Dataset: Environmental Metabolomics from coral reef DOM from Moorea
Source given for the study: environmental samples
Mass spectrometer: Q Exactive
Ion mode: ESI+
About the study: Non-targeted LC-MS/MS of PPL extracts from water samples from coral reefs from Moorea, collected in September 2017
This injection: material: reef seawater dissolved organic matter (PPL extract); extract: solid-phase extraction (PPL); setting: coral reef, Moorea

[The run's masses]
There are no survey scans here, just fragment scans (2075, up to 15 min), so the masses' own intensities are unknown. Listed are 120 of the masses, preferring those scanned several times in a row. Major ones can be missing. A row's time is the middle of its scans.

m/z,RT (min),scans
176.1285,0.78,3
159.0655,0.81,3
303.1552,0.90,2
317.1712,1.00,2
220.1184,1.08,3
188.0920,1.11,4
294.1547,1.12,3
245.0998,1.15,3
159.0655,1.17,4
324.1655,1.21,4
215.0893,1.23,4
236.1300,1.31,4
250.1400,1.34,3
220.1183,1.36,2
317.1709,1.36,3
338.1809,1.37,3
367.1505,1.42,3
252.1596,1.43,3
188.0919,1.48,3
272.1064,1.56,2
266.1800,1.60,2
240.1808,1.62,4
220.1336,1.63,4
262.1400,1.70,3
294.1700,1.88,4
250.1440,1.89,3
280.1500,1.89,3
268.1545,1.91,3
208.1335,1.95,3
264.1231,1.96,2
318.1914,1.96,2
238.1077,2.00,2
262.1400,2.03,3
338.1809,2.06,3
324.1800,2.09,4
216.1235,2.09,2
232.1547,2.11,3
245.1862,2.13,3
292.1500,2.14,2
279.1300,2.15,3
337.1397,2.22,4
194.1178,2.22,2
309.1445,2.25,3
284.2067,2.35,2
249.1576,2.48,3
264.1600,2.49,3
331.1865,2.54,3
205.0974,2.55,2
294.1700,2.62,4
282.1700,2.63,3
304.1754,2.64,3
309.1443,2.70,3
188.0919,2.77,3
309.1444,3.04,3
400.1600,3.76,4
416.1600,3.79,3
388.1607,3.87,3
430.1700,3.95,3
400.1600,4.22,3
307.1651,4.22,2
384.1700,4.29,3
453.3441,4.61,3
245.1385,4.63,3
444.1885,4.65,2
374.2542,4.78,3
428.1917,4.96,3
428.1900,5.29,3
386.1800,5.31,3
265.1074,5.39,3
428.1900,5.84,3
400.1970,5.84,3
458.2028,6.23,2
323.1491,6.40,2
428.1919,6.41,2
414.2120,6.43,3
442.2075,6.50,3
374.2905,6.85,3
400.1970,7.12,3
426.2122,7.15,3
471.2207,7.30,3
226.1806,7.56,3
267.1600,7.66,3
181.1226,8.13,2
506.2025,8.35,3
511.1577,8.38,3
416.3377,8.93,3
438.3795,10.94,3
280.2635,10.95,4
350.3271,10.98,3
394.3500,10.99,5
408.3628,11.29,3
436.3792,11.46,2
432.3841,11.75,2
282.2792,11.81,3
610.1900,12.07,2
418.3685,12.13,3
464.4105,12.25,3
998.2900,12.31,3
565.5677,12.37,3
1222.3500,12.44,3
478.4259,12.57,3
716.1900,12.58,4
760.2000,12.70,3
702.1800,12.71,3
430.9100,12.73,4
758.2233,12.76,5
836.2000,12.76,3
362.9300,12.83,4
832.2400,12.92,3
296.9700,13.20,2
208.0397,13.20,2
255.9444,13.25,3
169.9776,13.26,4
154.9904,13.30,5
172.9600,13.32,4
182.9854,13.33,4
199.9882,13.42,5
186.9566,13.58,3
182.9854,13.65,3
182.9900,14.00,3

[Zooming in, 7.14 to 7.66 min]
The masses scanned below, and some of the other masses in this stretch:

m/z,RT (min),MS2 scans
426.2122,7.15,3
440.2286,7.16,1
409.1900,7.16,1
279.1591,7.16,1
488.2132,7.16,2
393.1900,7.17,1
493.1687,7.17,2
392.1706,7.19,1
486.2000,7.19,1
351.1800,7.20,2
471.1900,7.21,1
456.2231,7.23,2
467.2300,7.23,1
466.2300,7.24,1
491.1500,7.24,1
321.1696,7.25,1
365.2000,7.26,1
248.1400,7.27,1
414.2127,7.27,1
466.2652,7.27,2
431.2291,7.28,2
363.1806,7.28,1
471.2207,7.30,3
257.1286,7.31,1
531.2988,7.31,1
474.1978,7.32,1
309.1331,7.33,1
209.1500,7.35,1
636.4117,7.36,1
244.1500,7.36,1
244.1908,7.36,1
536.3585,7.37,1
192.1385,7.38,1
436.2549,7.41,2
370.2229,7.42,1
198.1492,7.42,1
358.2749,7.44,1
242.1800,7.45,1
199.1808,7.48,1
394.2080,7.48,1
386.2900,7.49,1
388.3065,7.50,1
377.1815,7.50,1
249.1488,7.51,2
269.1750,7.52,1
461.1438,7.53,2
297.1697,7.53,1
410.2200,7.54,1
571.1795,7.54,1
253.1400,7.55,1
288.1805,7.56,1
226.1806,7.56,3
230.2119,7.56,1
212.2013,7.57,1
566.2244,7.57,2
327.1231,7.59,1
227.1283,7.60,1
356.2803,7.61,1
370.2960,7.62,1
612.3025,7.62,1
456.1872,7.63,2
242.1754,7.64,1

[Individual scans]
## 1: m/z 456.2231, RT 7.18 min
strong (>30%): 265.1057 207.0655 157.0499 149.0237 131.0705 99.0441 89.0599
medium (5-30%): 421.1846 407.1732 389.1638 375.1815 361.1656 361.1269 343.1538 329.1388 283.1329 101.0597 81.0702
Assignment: Assigned product ions: 149.0237 C8H5O3+, 131.0705 C6H11O3+, 99.0441 C5H7O2+. Ion C22H34NO9+, likely [M+NH4]+ of C22H30O9; structure open. (p = 0.92)

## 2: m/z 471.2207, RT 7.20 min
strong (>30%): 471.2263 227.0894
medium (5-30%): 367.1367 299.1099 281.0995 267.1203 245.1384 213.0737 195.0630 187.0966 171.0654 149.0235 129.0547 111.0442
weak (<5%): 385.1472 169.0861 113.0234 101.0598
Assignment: Small ions: 171.0654 C8H11O4+, 169.0861 C9H13O3+, 129.0547 C6H9O3+, 111.0442 C6H7O2+, 101.0598 C5H9O2+. Formula candidates: C21H36NaO10+, score 0.35; C27H35O5S+, score 0.34. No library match.

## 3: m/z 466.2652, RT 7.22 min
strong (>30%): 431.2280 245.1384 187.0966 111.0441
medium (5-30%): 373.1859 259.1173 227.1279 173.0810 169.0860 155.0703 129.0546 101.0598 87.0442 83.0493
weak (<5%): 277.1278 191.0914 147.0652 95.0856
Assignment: Ion C21H40NO10+, likely [M+NH4]+ of C21H36O10; structure open. (p = 0.95)

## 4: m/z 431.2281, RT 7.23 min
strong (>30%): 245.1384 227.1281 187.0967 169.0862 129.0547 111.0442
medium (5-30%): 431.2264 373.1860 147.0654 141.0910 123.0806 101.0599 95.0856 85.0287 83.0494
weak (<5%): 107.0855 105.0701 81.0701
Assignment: Comes out with scan 3, and together they fit one molecule, C21H36O10, as [M+NH4]+ there and [M+H-H2O]+ here. So this ion is probably C21H35O9+.

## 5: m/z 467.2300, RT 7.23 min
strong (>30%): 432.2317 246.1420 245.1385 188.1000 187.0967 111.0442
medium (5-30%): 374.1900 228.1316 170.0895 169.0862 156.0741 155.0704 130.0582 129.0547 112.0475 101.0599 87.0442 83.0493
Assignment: Small ions: 169.0862 C9H13O3+, 155.0704 C8H11O3+, 129.0547 C6H9O3+, 111.0442 C6H7O2+, 101.0599 C5H9O2+. Formula: undetermined. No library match.

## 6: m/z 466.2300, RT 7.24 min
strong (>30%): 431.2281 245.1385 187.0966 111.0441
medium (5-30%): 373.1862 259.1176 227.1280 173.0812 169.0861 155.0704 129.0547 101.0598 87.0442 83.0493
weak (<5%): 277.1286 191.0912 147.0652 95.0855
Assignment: Tentative composition C20H36NO11+. (p = 0.68).
Candidates for C20H32O11 [M+NH4]+, with the chance of each:
- CC(O)CC(=O)OC(C)CC(=O)OC(C)CC(=O)OC(C)CC(=O)OC(C)CC(=O)O 0.36
- other 0.64

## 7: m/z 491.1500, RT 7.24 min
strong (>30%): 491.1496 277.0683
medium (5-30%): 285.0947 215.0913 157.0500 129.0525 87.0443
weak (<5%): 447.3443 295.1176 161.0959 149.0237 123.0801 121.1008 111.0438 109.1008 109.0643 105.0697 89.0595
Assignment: Small ions: 157.0500 C7H9O4+, 123.0801 C8H11O+, 111.0438 C6H7O2+, 89.0595 C4H9O2+, 87.0443 C4H7O2+. Formula: undetermined. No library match.

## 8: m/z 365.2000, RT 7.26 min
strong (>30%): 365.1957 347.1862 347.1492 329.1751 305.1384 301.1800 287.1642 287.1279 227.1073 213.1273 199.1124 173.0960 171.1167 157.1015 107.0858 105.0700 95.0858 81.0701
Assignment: Likely calcium adduct ion: CaC16H36NO3Cl+. (p = 0.70)

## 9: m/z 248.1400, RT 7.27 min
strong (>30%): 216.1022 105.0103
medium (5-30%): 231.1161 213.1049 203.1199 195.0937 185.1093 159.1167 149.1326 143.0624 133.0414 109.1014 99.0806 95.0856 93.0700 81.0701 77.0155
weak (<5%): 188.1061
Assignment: Small ions: 159.1167 C12H15+, 149.1326 C11H17+, 95.0856 C7H11+, 93.0700 C7H9+, 81.0701 C6H9+. Formula: undetermined. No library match.

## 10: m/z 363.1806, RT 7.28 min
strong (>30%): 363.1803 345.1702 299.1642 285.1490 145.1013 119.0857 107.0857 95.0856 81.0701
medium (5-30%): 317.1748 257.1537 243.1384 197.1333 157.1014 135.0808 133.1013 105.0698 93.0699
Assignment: Assigned ions: 345.1702 C20H25O5+, 299.1642 C19H23O3+, 107.0857 C8H11+, 95.0856 C7H11+. The ion is C20H27O6+. (p = 1.00)

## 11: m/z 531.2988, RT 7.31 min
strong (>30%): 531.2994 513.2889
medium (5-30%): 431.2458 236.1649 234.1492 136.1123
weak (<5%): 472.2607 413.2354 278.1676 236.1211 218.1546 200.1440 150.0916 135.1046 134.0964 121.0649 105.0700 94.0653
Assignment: Precursor loses H2O to 513.2889. Small ions: 150.0916 C9H12NO+, 136.1123 C9H14N+, 134.0964 C9H12N+, 105.0700 C8H9+, 94.0653 C6H8N+. Formula candidates: C30H44ClN2O4+, score 0.19. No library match.

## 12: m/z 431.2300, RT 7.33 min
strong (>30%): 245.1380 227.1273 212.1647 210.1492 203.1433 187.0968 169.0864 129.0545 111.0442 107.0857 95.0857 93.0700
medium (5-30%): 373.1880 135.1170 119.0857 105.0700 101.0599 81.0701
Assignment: Appears at about the same time as scan 3, and the two masses fit one molecule, C21H36O10, as [M+NH4]+ there and [M+H-H2O]+ here. Going by this scan only: Small ions: 169.0864 C9H13O3+, 129.0545 C6H9O3+, 111.0442 C6H7O2+, 107.0857 C8H11+, 93.0700 C7H9+. Formula candidates: C22H31N4O5+, score 0.16. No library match.

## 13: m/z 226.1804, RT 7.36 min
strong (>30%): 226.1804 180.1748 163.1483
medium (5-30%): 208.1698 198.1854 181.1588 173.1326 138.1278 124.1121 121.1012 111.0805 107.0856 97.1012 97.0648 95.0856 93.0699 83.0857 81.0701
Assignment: Assigned product ions: 180.1748 C12H22N+, 163.1483 C12H19+, 81.0701 C6H9+. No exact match. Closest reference: Brassylic acid, O=C(O)CCCCCCCCCCCC(=O)O ([M+H-H2O]+ 227.1642), shifted by -0.9840 (+HN -O). That gives C13H24NO2+. Suggests O replaced by NH (such as acid to amide). The formula is firmer than the structure.

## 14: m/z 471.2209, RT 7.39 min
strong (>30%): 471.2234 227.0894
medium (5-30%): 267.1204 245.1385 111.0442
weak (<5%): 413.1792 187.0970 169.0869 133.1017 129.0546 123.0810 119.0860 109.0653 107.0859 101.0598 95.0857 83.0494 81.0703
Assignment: Comes out with scan 3, and the two masses fit one molecule, C21H36O10, as [M+NH4]+ there and [M+Na]+ here. Without that clue: Small ions: 129.0546 C6H9O3+, 111.0442 C6H7O2+, 101.0598 C5H9O2+, 83.0494 C5H7O+. Formula candidates: C21H36NaO10+, score 0.31; C27H35O5S+, score 0.12. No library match.

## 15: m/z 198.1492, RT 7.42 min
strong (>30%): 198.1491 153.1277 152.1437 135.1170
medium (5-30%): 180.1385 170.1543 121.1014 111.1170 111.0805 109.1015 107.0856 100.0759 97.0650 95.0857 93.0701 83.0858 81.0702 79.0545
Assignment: The ion is C11H20NO2+. (p = 1.00)

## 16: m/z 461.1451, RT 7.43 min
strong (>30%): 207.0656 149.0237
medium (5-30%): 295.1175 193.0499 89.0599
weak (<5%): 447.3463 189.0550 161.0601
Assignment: Ion C23H25O10+, likely [M+H]+ of C23H24O10; structure open. (p = 0.92) Likely class: Carboxylic acids and derivatives.

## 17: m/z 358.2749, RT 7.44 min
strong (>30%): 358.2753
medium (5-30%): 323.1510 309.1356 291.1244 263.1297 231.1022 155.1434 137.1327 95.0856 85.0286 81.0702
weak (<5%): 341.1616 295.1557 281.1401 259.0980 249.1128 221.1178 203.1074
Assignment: Tentative composition C23H36NO2+. (p = 0.68)

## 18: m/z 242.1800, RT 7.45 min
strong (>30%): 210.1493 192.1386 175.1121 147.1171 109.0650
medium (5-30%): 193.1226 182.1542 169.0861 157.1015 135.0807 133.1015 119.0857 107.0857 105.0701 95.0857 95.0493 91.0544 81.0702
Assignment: Formula: undetermined. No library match.

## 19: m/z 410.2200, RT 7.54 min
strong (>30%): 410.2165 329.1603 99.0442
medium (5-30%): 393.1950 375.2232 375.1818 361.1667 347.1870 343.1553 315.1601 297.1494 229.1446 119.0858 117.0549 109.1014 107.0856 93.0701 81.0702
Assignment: Precursor loses H2O + NH3 to 375.1818. Small ions: 119.0858 C9H11+, 117.0549 C5H9O3+, 109.1014 C8H13+, 107.0856 C8H11+, 99.0442 C5H7O2+. Formula: undetermined. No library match.

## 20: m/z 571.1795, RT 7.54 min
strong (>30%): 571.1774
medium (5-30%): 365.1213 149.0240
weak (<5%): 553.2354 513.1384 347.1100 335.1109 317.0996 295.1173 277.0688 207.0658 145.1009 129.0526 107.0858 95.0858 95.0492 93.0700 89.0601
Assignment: Assigned product ions: 365.1213 C16H22NaO8+, 335.1109 C15H20NaO7+, 295.1173 C15H19O6+, 149.0240 C8H5O3+. Tentative composition C27H32NaO12+. (p = 0.88)

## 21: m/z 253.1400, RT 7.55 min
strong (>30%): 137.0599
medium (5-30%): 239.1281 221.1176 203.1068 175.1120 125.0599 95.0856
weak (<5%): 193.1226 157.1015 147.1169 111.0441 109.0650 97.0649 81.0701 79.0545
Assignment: Small ions: 95.0856 C7H11+. Formula: undetermined. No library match.

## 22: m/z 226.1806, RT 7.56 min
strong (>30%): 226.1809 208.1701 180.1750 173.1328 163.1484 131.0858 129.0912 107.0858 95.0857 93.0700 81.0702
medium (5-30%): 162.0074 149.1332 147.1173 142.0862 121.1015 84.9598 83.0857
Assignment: Level 3: related to the [M+H-H2O]+ ion of Brassylic acid, O=C(O)CCCCCCCCCCCC(=O)O, with +HN -O (-0.9840 Da). That gives C13H24NO2+. The formula is firmer than the structure.

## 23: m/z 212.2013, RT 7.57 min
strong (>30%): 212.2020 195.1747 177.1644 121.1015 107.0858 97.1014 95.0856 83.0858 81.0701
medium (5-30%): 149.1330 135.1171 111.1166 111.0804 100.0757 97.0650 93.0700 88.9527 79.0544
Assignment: Precursor loses NH3 to 195.1747, H2O + NH3 to 177.1644. A weak lead: FA 13:1 amide, C13H25NO, [M+H]+. (p = 0.59)

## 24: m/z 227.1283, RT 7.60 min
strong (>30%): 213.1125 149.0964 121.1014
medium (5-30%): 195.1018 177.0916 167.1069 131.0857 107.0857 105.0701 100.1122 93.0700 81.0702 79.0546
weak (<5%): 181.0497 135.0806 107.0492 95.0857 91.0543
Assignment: Ion C12H19O4+, likely [M+H]+ of C12H18O4; structure open. (p = 0.96)

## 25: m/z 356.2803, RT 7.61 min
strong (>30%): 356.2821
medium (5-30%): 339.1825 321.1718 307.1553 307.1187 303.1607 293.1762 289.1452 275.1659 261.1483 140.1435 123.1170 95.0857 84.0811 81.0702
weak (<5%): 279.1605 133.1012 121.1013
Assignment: Small ions: 140.1435 C9H18N+, 123.1170 C9H15+, 95.0857 C7H11+, 84.0811 C5H10N+, 81.0702 C6H9+. Possible markers: 84.0811 (lysine or pipecolate immonium). Formula: undetermined. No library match.

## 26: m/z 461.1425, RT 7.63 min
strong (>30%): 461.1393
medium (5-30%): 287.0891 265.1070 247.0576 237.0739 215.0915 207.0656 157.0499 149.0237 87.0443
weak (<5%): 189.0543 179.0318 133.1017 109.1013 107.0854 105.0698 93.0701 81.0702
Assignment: Small ions: 157.0499 C7H9O4+, 107.0854 C8H11+, 93.0701 C7H9+, 87.0443 C4H7O2+, 81.0702 C6H9+. Formula candidates: C21H26NaO10+, score 0.40; C27H25O5S+, score 0.30; C21H24F3O8+, score 0.28. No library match.

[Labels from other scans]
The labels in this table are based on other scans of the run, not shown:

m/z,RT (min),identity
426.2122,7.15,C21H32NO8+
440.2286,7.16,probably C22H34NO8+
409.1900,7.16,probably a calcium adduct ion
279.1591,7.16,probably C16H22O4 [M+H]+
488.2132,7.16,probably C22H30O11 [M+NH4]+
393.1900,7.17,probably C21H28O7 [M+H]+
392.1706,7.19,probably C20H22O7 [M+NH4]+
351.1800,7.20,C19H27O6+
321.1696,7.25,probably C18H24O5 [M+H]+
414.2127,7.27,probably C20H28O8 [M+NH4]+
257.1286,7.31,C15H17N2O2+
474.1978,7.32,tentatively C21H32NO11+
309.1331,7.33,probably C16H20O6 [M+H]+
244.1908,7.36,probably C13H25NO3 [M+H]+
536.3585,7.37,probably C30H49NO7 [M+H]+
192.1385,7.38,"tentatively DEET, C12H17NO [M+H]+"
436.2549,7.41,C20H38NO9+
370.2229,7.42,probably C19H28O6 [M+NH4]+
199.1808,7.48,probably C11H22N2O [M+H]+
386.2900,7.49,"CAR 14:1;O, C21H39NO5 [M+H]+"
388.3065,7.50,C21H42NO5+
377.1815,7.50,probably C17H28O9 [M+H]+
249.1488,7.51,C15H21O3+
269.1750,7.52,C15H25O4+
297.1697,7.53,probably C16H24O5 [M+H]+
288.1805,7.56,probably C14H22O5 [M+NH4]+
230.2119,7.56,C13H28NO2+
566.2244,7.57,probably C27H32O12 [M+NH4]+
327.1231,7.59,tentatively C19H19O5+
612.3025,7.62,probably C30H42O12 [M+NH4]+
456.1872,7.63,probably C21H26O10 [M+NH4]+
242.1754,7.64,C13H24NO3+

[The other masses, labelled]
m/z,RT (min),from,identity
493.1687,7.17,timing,probably [M+Na]+ of the molecule that gives 488.2132 (C22H30O11)
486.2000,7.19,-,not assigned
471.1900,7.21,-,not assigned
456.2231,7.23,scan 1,probably C22H30O9 [M+NH4]+
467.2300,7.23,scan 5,not assigned
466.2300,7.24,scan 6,tentatively C20H36NO11+
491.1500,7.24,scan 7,not assigned
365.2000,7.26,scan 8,probably a calcium adduct ion
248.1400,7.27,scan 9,not assigned
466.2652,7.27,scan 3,probably C21H36O10 [M+NH4]+
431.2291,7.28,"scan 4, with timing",probably [M+H-H2O]+ of the molecule that gives 466.2652 (C21H36O10)
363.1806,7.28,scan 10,C20H27O6+
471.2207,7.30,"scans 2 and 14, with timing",probably [M+Na]+ of the molecule that gives 466.2652 (C21H36O10)
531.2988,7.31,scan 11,not assigned
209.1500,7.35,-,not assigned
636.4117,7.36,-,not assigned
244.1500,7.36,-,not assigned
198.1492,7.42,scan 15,C11H20NO2+
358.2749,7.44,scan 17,tentatively C23H36NO2+
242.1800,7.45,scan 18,not assigned
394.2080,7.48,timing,probably [M+NH4]+ of the molecule that gives 377.1815 (C17H28O9)
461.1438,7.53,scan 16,probably C23H24O10 [M+H]+
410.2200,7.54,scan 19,not assigned
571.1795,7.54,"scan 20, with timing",probably [M+Na]+ of the molecule that gives 566.2244 (C27H32O12)
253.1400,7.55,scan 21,not assigned
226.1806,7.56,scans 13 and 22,C13H24NO2+
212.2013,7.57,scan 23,"tentatively FA 13:1 amide, C13H25NO [M+H]+, usually a lab contaminant"
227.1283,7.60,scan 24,probably C12H18O4 [M+H]+
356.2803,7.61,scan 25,not assigned
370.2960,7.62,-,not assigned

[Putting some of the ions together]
- At 7.16 min, 2 masses probably come from one molecule, C22H30O11: 488.2132 [M+NH4]+ and 493.1687 [M+Na]+.
- At 7.27 min, 3 masses probably come from one molecule, C21H36O10: 466.2652 [M+NH4]+, 471.2207 [M+Na]+ and 431.2291 [M+H-H2O]+.
- At 7.50 min, 2 masses probably come from one molecule, C17H28O9: 377.1815 [M+H]+ and 394.2080 [M+NH4]+.
- At 7.57 min, 2 masses probably come from one molecule, C27H32O12: 566.2244 [M+NH4]+ and 571.1795 [M+Na]+.